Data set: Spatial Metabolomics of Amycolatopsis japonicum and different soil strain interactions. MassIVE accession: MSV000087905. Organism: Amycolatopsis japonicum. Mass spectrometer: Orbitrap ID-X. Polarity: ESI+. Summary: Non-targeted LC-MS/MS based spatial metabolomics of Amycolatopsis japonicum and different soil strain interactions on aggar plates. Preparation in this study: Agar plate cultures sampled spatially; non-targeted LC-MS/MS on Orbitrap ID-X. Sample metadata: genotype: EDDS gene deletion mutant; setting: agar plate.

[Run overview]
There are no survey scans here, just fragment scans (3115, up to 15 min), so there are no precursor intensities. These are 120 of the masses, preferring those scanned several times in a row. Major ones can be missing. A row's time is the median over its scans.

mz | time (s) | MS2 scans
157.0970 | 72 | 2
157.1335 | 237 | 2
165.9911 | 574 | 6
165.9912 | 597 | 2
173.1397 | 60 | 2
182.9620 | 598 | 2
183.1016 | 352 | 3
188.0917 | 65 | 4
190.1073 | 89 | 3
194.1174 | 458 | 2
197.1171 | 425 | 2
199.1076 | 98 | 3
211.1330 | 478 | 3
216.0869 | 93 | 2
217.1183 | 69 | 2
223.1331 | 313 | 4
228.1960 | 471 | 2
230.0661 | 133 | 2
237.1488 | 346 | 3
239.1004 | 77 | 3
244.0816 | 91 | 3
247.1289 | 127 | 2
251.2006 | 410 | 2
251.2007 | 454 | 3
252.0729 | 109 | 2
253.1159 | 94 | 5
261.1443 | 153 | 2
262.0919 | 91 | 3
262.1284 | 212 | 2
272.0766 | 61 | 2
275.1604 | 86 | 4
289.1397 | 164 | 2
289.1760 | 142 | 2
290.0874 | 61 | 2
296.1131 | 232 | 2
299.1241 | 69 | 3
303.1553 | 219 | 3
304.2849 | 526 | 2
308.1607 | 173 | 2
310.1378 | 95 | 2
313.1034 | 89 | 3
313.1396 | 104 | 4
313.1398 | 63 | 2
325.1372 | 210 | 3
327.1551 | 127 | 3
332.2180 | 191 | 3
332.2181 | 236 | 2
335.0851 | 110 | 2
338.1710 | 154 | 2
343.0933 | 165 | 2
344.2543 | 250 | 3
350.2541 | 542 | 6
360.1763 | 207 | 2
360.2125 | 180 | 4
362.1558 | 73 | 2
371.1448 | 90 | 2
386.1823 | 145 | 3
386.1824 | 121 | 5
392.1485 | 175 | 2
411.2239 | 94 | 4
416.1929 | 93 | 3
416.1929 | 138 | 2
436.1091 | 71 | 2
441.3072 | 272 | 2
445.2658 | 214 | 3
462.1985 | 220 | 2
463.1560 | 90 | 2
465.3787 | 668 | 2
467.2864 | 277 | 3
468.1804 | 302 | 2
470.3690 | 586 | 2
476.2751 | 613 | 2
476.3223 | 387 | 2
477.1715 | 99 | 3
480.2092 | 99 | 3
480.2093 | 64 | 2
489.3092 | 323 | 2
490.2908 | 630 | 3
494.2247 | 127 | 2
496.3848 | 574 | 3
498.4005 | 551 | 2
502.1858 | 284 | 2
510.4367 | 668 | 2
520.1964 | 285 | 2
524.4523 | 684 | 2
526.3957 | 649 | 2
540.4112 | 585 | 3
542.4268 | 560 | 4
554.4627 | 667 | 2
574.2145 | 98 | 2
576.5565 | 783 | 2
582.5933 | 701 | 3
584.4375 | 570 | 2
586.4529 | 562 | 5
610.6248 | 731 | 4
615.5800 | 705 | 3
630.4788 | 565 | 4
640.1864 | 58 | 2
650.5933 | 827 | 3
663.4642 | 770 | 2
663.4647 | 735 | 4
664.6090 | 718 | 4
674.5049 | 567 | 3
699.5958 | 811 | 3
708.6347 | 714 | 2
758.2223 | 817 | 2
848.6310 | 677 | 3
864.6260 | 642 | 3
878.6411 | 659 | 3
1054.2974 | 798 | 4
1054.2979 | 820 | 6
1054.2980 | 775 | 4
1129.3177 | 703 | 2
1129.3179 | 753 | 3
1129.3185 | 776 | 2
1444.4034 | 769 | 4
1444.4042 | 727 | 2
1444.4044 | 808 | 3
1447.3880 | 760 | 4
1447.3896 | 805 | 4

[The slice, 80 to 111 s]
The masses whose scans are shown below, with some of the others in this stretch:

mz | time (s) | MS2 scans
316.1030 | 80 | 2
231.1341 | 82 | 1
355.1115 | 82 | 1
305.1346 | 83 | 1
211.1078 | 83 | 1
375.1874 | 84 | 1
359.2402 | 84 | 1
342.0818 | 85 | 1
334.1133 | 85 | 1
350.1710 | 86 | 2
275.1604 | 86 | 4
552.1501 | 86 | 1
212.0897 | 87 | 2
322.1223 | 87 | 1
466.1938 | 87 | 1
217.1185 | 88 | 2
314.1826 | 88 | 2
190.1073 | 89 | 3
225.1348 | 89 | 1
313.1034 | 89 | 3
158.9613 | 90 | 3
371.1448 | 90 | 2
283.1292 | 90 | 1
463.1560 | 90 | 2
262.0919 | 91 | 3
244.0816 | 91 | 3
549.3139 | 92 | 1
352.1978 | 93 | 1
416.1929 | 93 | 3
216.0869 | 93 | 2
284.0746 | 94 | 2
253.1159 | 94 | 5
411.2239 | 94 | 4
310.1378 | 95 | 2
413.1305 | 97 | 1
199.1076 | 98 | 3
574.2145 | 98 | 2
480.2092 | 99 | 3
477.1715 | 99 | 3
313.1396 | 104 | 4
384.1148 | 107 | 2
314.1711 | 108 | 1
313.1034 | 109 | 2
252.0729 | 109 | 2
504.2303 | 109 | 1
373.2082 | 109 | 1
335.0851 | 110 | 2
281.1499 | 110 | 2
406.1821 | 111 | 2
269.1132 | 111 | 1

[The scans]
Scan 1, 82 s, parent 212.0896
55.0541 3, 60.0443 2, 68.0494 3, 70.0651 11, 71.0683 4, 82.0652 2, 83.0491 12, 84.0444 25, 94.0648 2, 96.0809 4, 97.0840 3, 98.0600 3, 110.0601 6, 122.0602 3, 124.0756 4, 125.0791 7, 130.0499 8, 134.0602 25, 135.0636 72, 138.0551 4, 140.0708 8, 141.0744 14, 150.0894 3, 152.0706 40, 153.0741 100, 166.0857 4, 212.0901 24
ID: Ion formula C8H15NNaO4+; adduct and structure open. Another ion of the same compound would help confirm this.

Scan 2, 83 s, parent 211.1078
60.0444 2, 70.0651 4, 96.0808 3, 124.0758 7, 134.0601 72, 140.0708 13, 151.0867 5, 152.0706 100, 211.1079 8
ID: Tentatively CC(=O)NCc1c(CO)cnc(C)c1O (C10H14N2O3, [M+H]+). Estimated probability 0.64.
Possible structures for C10H14N2O3 [M+H]+ (probability): CC(=O)NCc1c(CO)cnc(C)c1O, p=0.64; CC(=O)NCc1c(C)cc(C)n(O)c1=O, p=0.04; CC(=O)OCc1cnc(C)c(O)c1CN, p=0.04; something else, p=0.28
Annotated peaks: 70.0651 C4H8N+; 124.0758 C7H10NO+; 134.0601 C8H8NO+; 140.0708 C7H10NO2+; 151.0867 C8H11N2O+; 152.0706 C8H10NO2+; 211.1079 precursor

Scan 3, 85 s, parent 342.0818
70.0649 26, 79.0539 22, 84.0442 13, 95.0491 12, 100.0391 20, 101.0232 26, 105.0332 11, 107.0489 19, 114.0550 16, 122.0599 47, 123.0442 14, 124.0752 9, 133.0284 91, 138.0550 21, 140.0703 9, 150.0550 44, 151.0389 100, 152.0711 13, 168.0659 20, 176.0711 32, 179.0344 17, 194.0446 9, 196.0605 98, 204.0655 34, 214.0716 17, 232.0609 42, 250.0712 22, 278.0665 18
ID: Ion formula probably C14H16NO9+. Estimated probability 0.78.
Annotated peaks: 70.0649 C4H8N+; 79.0539 C6H7+; 84.0442 C4H6NO+; 95.0491 C6H7O+; 100.0391 C4H6NO2+; 101.0232 C4H5O3+; 105.0332 C7H5O+; 107.0489 C7H7O+; 114.0550 C5H8NO2+; 122.0599 C7H8NO+; 123.0442 C7H7O2+; 124.0752 C7H10NO+; 133.0284 C8H5O2+; 138.0550 C7H8NO2+; 140.0703 C7H10NO2+; 150.0550 C8H8NO2+; 151.0389 C8H7O3+; 152.0711 C8H10NO2+; 168.0659 C8H10NO3+; 176.0711 C10H10NO2+; 179.0344 C9H7O4+; 194.0446 C9H8NO4+; 196.0605 C9H10NO4+; 204.0655 C11H10NO3+; 214.0716 C9H12NO5+; 232.0609 C12H10NO4+; 250.0712 C12H12NO5+

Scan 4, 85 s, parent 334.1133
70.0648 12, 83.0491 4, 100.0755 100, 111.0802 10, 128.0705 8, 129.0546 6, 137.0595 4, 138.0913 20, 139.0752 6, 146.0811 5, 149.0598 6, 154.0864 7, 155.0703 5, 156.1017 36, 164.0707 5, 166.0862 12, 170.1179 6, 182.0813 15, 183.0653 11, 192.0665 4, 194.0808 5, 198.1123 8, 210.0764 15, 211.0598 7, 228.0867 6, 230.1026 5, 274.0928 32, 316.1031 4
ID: C13H20NO9+; most likely C13H19NO9 as [M+H]+. No structure assigned. Estimated probability 0.89.
Annotated peaks: 70.0648 C4H8N+; 100.0755 C5H10NO+; 111.0802 C7H11O+; 128.0705 C6H10NO2+; 129.0546 C6H9O3+; 138.0913 C8H12NO+; 139.0752 C8H11O2+; 146.0811 C6H12NO3+; 149.0598 C9H9O2+; 154.0864 C8H12NO2+; 155.0703 C8H11O3+; 156.1017 C8H14NO2+; 164.0707 C9H10NO2+; 166.0862 C9H12NO2+; 170.1179 C9H16NO2+; 182.0813 C9H12NO3+; 183.0653 C9H11O4+; 194.0808 C10H12NO3+; 198.1123 C10H16NO3+; 210.0764 C10H12NO4+; 211.0598 C10H11O5+; 228.0867 C10H14NO5+; 230.1026 C10H16NO5+

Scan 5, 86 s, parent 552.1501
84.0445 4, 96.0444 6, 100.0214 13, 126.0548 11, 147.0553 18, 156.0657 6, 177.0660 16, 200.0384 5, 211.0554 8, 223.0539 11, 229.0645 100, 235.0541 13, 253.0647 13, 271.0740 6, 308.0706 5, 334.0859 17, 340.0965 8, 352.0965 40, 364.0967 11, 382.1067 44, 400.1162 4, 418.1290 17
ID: By mass alone: 156.0657 C7H10NO3+, 126.0548 C6H8NO2+, 96.0444 C5H6NO+. No confident formula. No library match.

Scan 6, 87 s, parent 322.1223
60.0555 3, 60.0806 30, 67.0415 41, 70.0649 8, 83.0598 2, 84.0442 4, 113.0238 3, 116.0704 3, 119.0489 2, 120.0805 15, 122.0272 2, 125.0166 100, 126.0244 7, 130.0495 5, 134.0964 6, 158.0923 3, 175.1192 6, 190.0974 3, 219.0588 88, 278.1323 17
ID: Precursor loses CO2 to 278.1323. Tentative formulas, best first: C15H20N3O3S+, score 0.82. Top candidate: [M+H]+ of C15H19N3O3S. Under C15H20N3O3S+: assigned ions: 278.1323 C14H20N3OS+, 219.0588 C11H11N2OS+, 134.0964 C9H12N+, 130.0495 C5H8NO3+, 125.0166 C5H5N2S+, 120.0805 C8H10N+, 70.0649 C4H8N+, 60.0806 C3H10N+. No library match.

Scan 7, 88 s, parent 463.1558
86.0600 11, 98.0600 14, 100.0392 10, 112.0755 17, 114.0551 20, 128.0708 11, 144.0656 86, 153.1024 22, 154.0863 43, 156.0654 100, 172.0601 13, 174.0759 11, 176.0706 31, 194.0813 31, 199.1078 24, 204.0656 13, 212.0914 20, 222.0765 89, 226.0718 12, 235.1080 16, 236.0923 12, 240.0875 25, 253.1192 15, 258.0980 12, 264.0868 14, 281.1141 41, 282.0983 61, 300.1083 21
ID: C18H27N2O12+; most likely C18H26N2O12 as [M+H]+. No structure assigned. Estimated probability 0.84.
Annotated peaks: 86.0600 C4H8NO+; 98.0600 C5H8NO+; 100.0392 C4H6NO2+; 112.0755 C6H10NO+; 114.0551 C5H8NO2+; 128.0708 C6H10NO2+; 144.0656 C6H10NO3+; 153.1024 C8H13N2O+; 154.0863 C8H12NO2+; 156.0654 C7H10NO3+; 172.0601 C7H10NO4+; 174.0759 C7H12NO4+; 176.0706 C10H10NO2+; 194.0813 C10H12NO3+; 199.1078 C9H15N2O3+; 204.0656 C11H10NO3+; 212.0914 C10H14NO4+; 222.0765 C11H12NO4+; 235.1080 C12H15N2O3+; 236.0923 C12H14NO4+; 264.0868 C13H14NO5+; 300.1083 C13H18NO7+

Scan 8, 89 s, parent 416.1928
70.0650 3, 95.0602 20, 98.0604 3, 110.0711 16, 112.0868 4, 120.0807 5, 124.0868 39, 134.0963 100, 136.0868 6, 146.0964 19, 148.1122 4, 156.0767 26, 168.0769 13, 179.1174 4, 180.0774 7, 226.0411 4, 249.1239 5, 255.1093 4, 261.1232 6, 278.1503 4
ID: C20H26N5O5+; most likely C20H25N5O5 as [M+H]+. No structure assigned. Estimated probability 0.73.
Annotated peaks: 95.0602 C5H7N2+; 110.0711 C5H8N3+; 112.0868 C5H10N3+; 120.0807 C8H10N+; 124.0868 C6H10N3+; 134.0963 C9H12N+; 136.0868 C7H10N3+; 146.0964 C10H12N+; 148.1122 C10H14N+; 156.0767 C6H10N3O2+; 168.0769 C7H10N3O2+; 249.1239 C13H17N2O3+; 261.1232 C14H17N2O3+

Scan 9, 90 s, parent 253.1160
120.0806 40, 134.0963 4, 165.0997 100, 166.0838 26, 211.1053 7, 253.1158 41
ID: [M+Na]+ of C10H18N2O4, probably N,N'-Diacetyl-lysine, CC(=O)NCCCCC(NC(C)=O)C(=O)O. Estimated probability 0.71.
Possible structures for C10H18N2O4 [M+Na]+ (probability): N,N'-Diacetyl-lysine, CC(=O)NCCCCC(NC(C)=O)C(=O)O, p=0.71; something else, p=0.29
Annotated peaks: 120.0806 C8H10N+; 165.0997 C7H14N2NaO+; 166.0838 C7H13NNaO2+; 211.1053 C8H16N2NaO3+; 253.1158 precursor

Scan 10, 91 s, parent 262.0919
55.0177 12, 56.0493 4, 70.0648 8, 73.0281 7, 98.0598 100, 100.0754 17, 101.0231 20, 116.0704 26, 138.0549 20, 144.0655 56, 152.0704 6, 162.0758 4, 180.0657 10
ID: [M+H]+ of C10H15NO7, probably 2-(3-carboxypropanoylamino)hexanedioic acid, O=C(O)CCCC(NC(=O)CCC(=O)O)C(=O)O. Estimated probability 0.74.
Possible structures for C10H15NO7 [M+H]+ (probability): 2-(3-carboxypropanoylamino)hexanedioic acid, O=C(O)CCCC(NC(=O)CCC(=O)O)C(=O)O, p=0.74; something else, p=0.26
Annotated peaks: 55.0177 C3H3O+; 70.0648 C4H8N+; 73.0281 C3H5O2+; 98.0598 C5H8NO+; 100.0754 C5H10NO+; 101.0231 C4H5O3+; 116.0704 C5H10NO2+; 138.0549 C7H8NO2+; 144.0655 C6H10NO3+; 152.0704 C8H10NO2+; 162.0758 C6H12NO4+; 180.0657 C9H10NO3+

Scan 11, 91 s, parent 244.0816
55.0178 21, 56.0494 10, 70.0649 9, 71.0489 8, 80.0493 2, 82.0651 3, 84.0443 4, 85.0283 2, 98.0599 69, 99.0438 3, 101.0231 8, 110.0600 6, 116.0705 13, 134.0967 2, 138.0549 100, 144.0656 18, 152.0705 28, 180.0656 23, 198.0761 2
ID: Comes out with scan 10, and the two masses fit one molecule, C10H15NO7, as [M+H]+ there and [M+H-H2O]+ here. Tentatively 2-(3-carboxypropanoylamino)hexanedioic acid, O=C(O)CCCC(NC(=O)CCC(=O)O)C(=O)O (C10H15NO7, [M+H-H2O]+). Estimated probability 0.60.
Possible structures (probability): 2-(3-carboxypropanoylamino)hexanedioic acid, O=C(O)CCCC(NC(=O)CCC(=O)O)C(=O)O as [M+H-H2O]+, p=0.60; 2-(2,5-dioxopyrrolidin-1-yl)hexanedioic acid, O=C(O)CCCC(C(=O)O)N1C(=O)CCC1=O as [M+H]+, p=0.04; something else, p=0.36
Annotated peaks: 55.0178 C3H3O+; 56.0494 C3H6N+; 70.0649 C4H8N+; 71.0489 C4H7O+; 98.0599 C5H8NO+; 101.0231 C4H5O3+; 110.0600 C6H8NO+; 116.0705 C5H10NO2+; 138.0549 C7H8NO2+; 144.0656 C6H10NO3+; 152.0705 C8H10NO2+; 180.0656 C9H10NO3+

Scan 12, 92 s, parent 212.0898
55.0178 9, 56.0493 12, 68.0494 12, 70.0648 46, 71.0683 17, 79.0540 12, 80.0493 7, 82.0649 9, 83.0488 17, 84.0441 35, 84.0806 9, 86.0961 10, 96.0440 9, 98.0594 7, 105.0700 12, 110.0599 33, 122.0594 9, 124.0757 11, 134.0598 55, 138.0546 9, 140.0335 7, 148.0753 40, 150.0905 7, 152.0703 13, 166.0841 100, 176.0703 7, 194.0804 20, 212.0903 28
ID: C8H15NNaO4+; most likely C8H15NO4 as [M+Na]+. No structure assigned. Another ion of the same compound would help confirm this. Estimated probability 0.89.
Annotated peaks: 55.0178 C3H3O+; 56.0493 C3H6N+; 68.0494 C4H6N+; 70.0648 C4H8N+; 79.0540 C6H7+; 80.0493 C5H6N+; 82.0649 C5H8N+; 83.0488 C5H7O+; 84.0441 C4H6NO+; 84.0806 C5H10N+; 86.0961 C5H12N+; 96.0440 C5H6NO+; 98.0594 C5H8NO+; 105.0700 C8H9+; 110.0599 C6H8NO+; 122.0594 C7H8NO+; 124.0757 C7H10NO+; 134.0598 C8H8NO+; 138.0546 C7H8NO2+; 152.0703 C8H10NO2+; 166.0841 C7H13NNaO2+; 212.0903 precursor

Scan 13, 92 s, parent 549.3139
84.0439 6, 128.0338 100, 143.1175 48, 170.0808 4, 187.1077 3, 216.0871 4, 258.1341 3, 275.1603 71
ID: Possibly a dimer of the ion at 275.1603. By mass alone: 143.1175 C7H15N2O+, 128.0338 C5H6NO3+, 84.0439 C4H6NO+. No confident formula. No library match.

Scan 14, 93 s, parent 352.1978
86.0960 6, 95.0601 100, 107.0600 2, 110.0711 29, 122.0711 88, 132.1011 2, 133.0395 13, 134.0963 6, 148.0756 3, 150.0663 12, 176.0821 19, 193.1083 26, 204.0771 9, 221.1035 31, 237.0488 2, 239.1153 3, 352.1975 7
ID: Tentative formulas, best first: C16H26N5O4+, score 0.50. Top candidate: [M+H]+ of C16H25N5O4. Under C16H26N5O4+: fragment formulas: 221.1035 C10H13N4O2+, 204.0771 C10H10N3O2+, 193.1083 C9H13N4O+, 176.0821 C9H10N3O+, 150.0663 C7H8N3O+, 134.0963 C9H12N+, 133.0395 C7H5N2O+, 122.0711 C6H8N3+, 110.0711 C5H8N3+, 95.0601 C5H7N2+, 86.0960 C5H12N+. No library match.

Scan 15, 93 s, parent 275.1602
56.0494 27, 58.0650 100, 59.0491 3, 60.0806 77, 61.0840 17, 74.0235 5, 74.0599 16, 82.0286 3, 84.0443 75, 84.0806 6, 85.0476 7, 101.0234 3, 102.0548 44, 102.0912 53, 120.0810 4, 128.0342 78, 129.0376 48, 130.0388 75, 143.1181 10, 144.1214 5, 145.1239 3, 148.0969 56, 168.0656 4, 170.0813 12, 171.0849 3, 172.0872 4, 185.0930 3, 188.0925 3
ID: Ion formula probably C12H23N2O5+. Estimated probability 0.58.
Annotated peaks: 56.0494 C3H6N+; 58.0650 C3H8N+; 60.0806 C3H10N+; 74.0235 C2H4NO2+; 74.0599 C3H8NO+; 84.0443 C4H6NO+; 84.0806 C5H10N+; 102.0548 C4H8NO2+; 102.0912 C5H12NO+; 128.0342 C5H6NO3+; 143.1181 C7H15N2O+; 148.0969 C6H14NO3+; 170.0813 C8H12NO3+

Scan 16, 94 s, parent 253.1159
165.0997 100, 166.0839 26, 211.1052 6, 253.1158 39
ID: [M+Na]+ of C10H18N2O4, probably N,N'-Diacetyl-lysine, CC(=O)NCCCCC(NC(C)=O)C(=O)O. Estimated probability 0.80.
Possible structures for C10H18N2O4 [M+Na]+ (probability): N,N'-Diacetyl-lysine, CC(=O)NCCCCC(NC(C)=O)C(=O)O, p=0.80; something else, p=0.20
Annotated peaks: 165.0997 C7H14N2NaO+; 166.0839 C7H13NNaO2+; 211.1052 C8H16N2NaO3+; 253.1158 precursor

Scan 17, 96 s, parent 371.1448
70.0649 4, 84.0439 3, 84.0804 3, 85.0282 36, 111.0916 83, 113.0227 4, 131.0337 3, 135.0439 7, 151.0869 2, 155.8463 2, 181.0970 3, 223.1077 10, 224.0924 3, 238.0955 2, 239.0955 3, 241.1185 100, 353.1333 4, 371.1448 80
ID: Ion formula probably C16H23N2O8+. Estimated probability 0.58.
Annotated peaks: 85.0282 C4H5O2+; 111.0916 C6H11N2+; 135.0439 C8H7O2+; 223.1077 C11H15N2O3+; 241.1185 C11H17N2O4+; 353.1333 C16H21N2O7+; 371.1448 precursor

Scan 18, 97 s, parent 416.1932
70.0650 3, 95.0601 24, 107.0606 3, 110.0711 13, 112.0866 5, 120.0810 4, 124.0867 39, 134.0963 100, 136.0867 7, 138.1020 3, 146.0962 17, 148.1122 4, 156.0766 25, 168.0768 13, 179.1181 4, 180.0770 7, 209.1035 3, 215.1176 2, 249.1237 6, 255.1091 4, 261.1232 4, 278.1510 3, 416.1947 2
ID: C20H26N5O5+; most likely C20H25N5O5 as [M+H]+. No structure assigned. Estimated probability 0.73. Likely class: Carboxylic acids and derivatives.
Annotated peaks: 95.0601 C5H7N2+; 110.0711 C5H8N3+; 112.0866 C5H10N3+; 124.0867 C6H10N3+; 134.0963 C9H12N+; 136.0867 C7H10N3+; 146.0962 C10H12N+; 156.0766 C6H10N3O2+; 168.0768 C7H10N3O2+; 179.1181 C10H15N2O+; 180.0770 C8H10N3O2+; 249.1237 C13H17N2O3+; 255.1091 C10H15N4O4+; 261.1232 C14H17N2O3+; 416.1947 precursor

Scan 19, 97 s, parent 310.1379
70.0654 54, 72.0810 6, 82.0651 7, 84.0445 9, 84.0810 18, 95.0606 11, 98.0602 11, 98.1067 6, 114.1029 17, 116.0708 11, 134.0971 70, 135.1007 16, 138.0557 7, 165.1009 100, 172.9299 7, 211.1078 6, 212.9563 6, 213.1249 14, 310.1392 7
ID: C12H21N3NaO5+; most likely C12H21N3O5 as [M+Na]+. No structure assigned. This scan alone may not settle the call. Estimated probability 0.86.
Possible structures for C12H21N3O5 [M+Na]+ (probability): CC(=O)NCCCCC(NC(=O)CNC(C)=O)C(=O)O (in silico), p=0.15; something else, p=0.85
Annotated peaks: 70.0654 C4H8N+; 72.0810 C4H10N+; 82.0651 C5H8N+; 84.0445 C4H6NO+; 84.0810 C5H10N+; 95.0606 C5H7N2+; 98.0602 C5H8NO+; 114.1029 C5H12N3+; 116.0708 C5H10NO2+; 134.0971 C9H12N+; 138.0557 C7H8NO2+; 211.1078 C10H15N2O3+; 310.1392 precursor

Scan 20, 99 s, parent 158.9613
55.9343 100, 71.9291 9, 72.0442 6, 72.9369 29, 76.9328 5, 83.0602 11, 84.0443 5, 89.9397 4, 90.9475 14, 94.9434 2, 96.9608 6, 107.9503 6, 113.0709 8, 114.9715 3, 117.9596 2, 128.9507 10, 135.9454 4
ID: Reads as salt cluster ion. Estimated probability 0.80.

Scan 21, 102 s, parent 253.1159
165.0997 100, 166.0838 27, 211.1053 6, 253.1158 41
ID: [M+Na]+ of C10H18N2O4, probably N,N'-Diacetyl-lysine, CC(=O)NCCCCC(NC(C)=O)C(=O)O. Estimated probability 0.80. Likely class: Carboxylic acids and derivatives.
Possible structures for C10H18N2O4 [M+Na]+ (probability): N,N'-Diacetyl-lysine, CC(=O)NCCCCC(NC(C)=O)C(=O)O, p=0.80; something else, p=0.20
Annotated peaks: 165.0997 C7H14N2NaO+; 166.0838 C7H13NNaO2+; 211.1053 C8H16N2NaO3+; 253.1158 precursor

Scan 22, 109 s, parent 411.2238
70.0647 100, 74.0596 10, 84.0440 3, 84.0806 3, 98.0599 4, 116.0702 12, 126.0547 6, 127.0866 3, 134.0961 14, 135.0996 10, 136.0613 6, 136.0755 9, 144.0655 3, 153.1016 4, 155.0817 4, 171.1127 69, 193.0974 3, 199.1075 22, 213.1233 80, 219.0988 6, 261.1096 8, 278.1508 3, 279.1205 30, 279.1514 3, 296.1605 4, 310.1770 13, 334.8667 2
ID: C19H31N4O6+; most likely C19H30N4O6 as [M+H]+. No structure assigned. Estimated probability 0.98. Likely class: Polypeptides.
Possible structures for C19H30N4O6 [M+H]+ (probability): CC(O)C(N)C(=O)N1CCCC1C(=O)N1CCCC1C(=O)N1CCCC1C(=O)O (in silico), p=0.22; something else, p=0.78
Annotated peaks: 70.0647 C4H8N+; 74.0596 C3H8NO+; 116.0702 C5H10NO2+; 126.0547 C6H8NO2+; 134.0961 C9H12N+; 136.0755 C8H10NO+; 153.1016 C8H13N2O+; 171.1127 C8H15N2O2+; 199.1075 C9H15N2O3+; 213.1233 C10H17N2O3+; 279.1205 C13H17N3O4+•; 310.1770 C17H26O5+•

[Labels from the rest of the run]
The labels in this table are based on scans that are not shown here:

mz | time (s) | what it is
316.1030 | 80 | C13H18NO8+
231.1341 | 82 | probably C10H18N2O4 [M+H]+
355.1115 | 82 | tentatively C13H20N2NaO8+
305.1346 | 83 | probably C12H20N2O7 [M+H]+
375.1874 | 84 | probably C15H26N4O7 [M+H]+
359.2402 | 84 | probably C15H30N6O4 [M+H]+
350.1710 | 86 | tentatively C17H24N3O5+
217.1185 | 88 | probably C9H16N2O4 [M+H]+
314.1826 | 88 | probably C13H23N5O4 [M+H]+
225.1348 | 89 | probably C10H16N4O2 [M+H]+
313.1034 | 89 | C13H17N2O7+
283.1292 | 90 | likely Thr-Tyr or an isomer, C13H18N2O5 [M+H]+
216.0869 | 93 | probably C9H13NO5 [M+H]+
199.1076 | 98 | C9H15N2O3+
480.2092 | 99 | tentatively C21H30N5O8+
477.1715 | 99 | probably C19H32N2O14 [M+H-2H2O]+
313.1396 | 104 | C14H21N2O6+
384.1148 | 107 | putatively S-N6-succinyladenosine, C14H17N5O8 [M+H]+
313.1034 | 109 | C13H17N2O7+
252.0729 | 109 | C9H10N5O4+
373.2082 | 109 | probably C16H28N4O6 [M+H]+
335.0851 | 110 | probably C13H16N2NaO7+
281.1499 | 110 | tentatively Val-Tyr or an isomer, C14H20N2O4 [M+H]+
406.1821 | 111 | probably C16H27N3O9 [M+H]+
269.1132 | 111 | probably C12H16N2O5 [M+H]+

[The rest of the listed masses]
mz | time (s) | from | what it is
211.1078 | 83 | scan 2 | tentatively CC(=O)NCc1c(CO)cnc(C)c1O, C10H14N2O3 [M+H]+
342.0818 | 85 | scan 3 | tentatively C14H16NO9+
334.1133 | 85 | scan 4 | probably C13H19NO9 [M+H]+
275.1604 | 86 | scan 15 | tentatively C12H23N2O5+
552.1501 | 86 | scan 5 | unassigned
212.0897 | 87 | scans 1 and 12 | probably C8H15NO4 [M+Na]+
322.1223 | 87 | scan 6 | unassigned
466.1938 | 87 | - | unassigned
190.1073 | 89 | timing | probably [M+H]+ of the molecule that gives 212.0897 (C8H15NO4)
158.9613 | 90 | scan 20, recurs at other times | probably a salt cluster ion (perhaps background, or a peak's tail)
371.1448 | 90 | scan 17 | tentatively C16H23N2O8+
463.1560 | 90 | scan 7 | probably C18H26N2O12 [M+H]+
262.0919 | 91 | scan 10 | likely 2-(3-carboxypropanoylamino)hexanedioic acid, C10H15NO7 [M+H]+
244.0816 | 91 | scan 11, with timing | probably [M+H-H2O]+ of the molecule that gives 262.0919 (likely 2-(3-carboxypropanoylamino)hexanedioic acid)
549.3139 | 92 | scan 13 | unassigned
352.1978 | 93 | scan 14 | unassigned
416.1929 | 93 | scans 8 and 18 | probably C20H25N5O5 [M+H]+
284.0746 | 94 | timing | probably [M+Na]+ of the molecule that gives 262.0919 (likely 2-(3-carboxypropanoylamino)hexanedioic acid)
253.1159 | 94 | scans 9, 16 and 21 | likely N,N'-Diacetyl-lysine, C10H18N2O4 [M+Na]+
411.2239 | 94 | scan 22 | probably C19H30N4O6 [M+H]+
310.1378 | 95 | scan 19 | probably C12H21N3O5 [M+Na]+
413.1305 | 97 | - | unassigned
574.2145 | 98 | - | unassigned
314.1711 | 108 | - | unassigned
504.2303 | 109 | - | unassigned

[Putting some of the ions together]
- At 87 s, 2 masses probably come from one molecule, C8H15NO4: 212.0897 [M+Na]+ and 190.1073 [M+H]+.
- At 91 s, 3 masses probably come from one molecule, likely 2-(3-carboxypropanoylamino)hexanedioic acid (C10H15NO7): 262.0919 [M+H]+, 284.0746 [M+Na]+ and 244.0816 [M+H-H2O]+.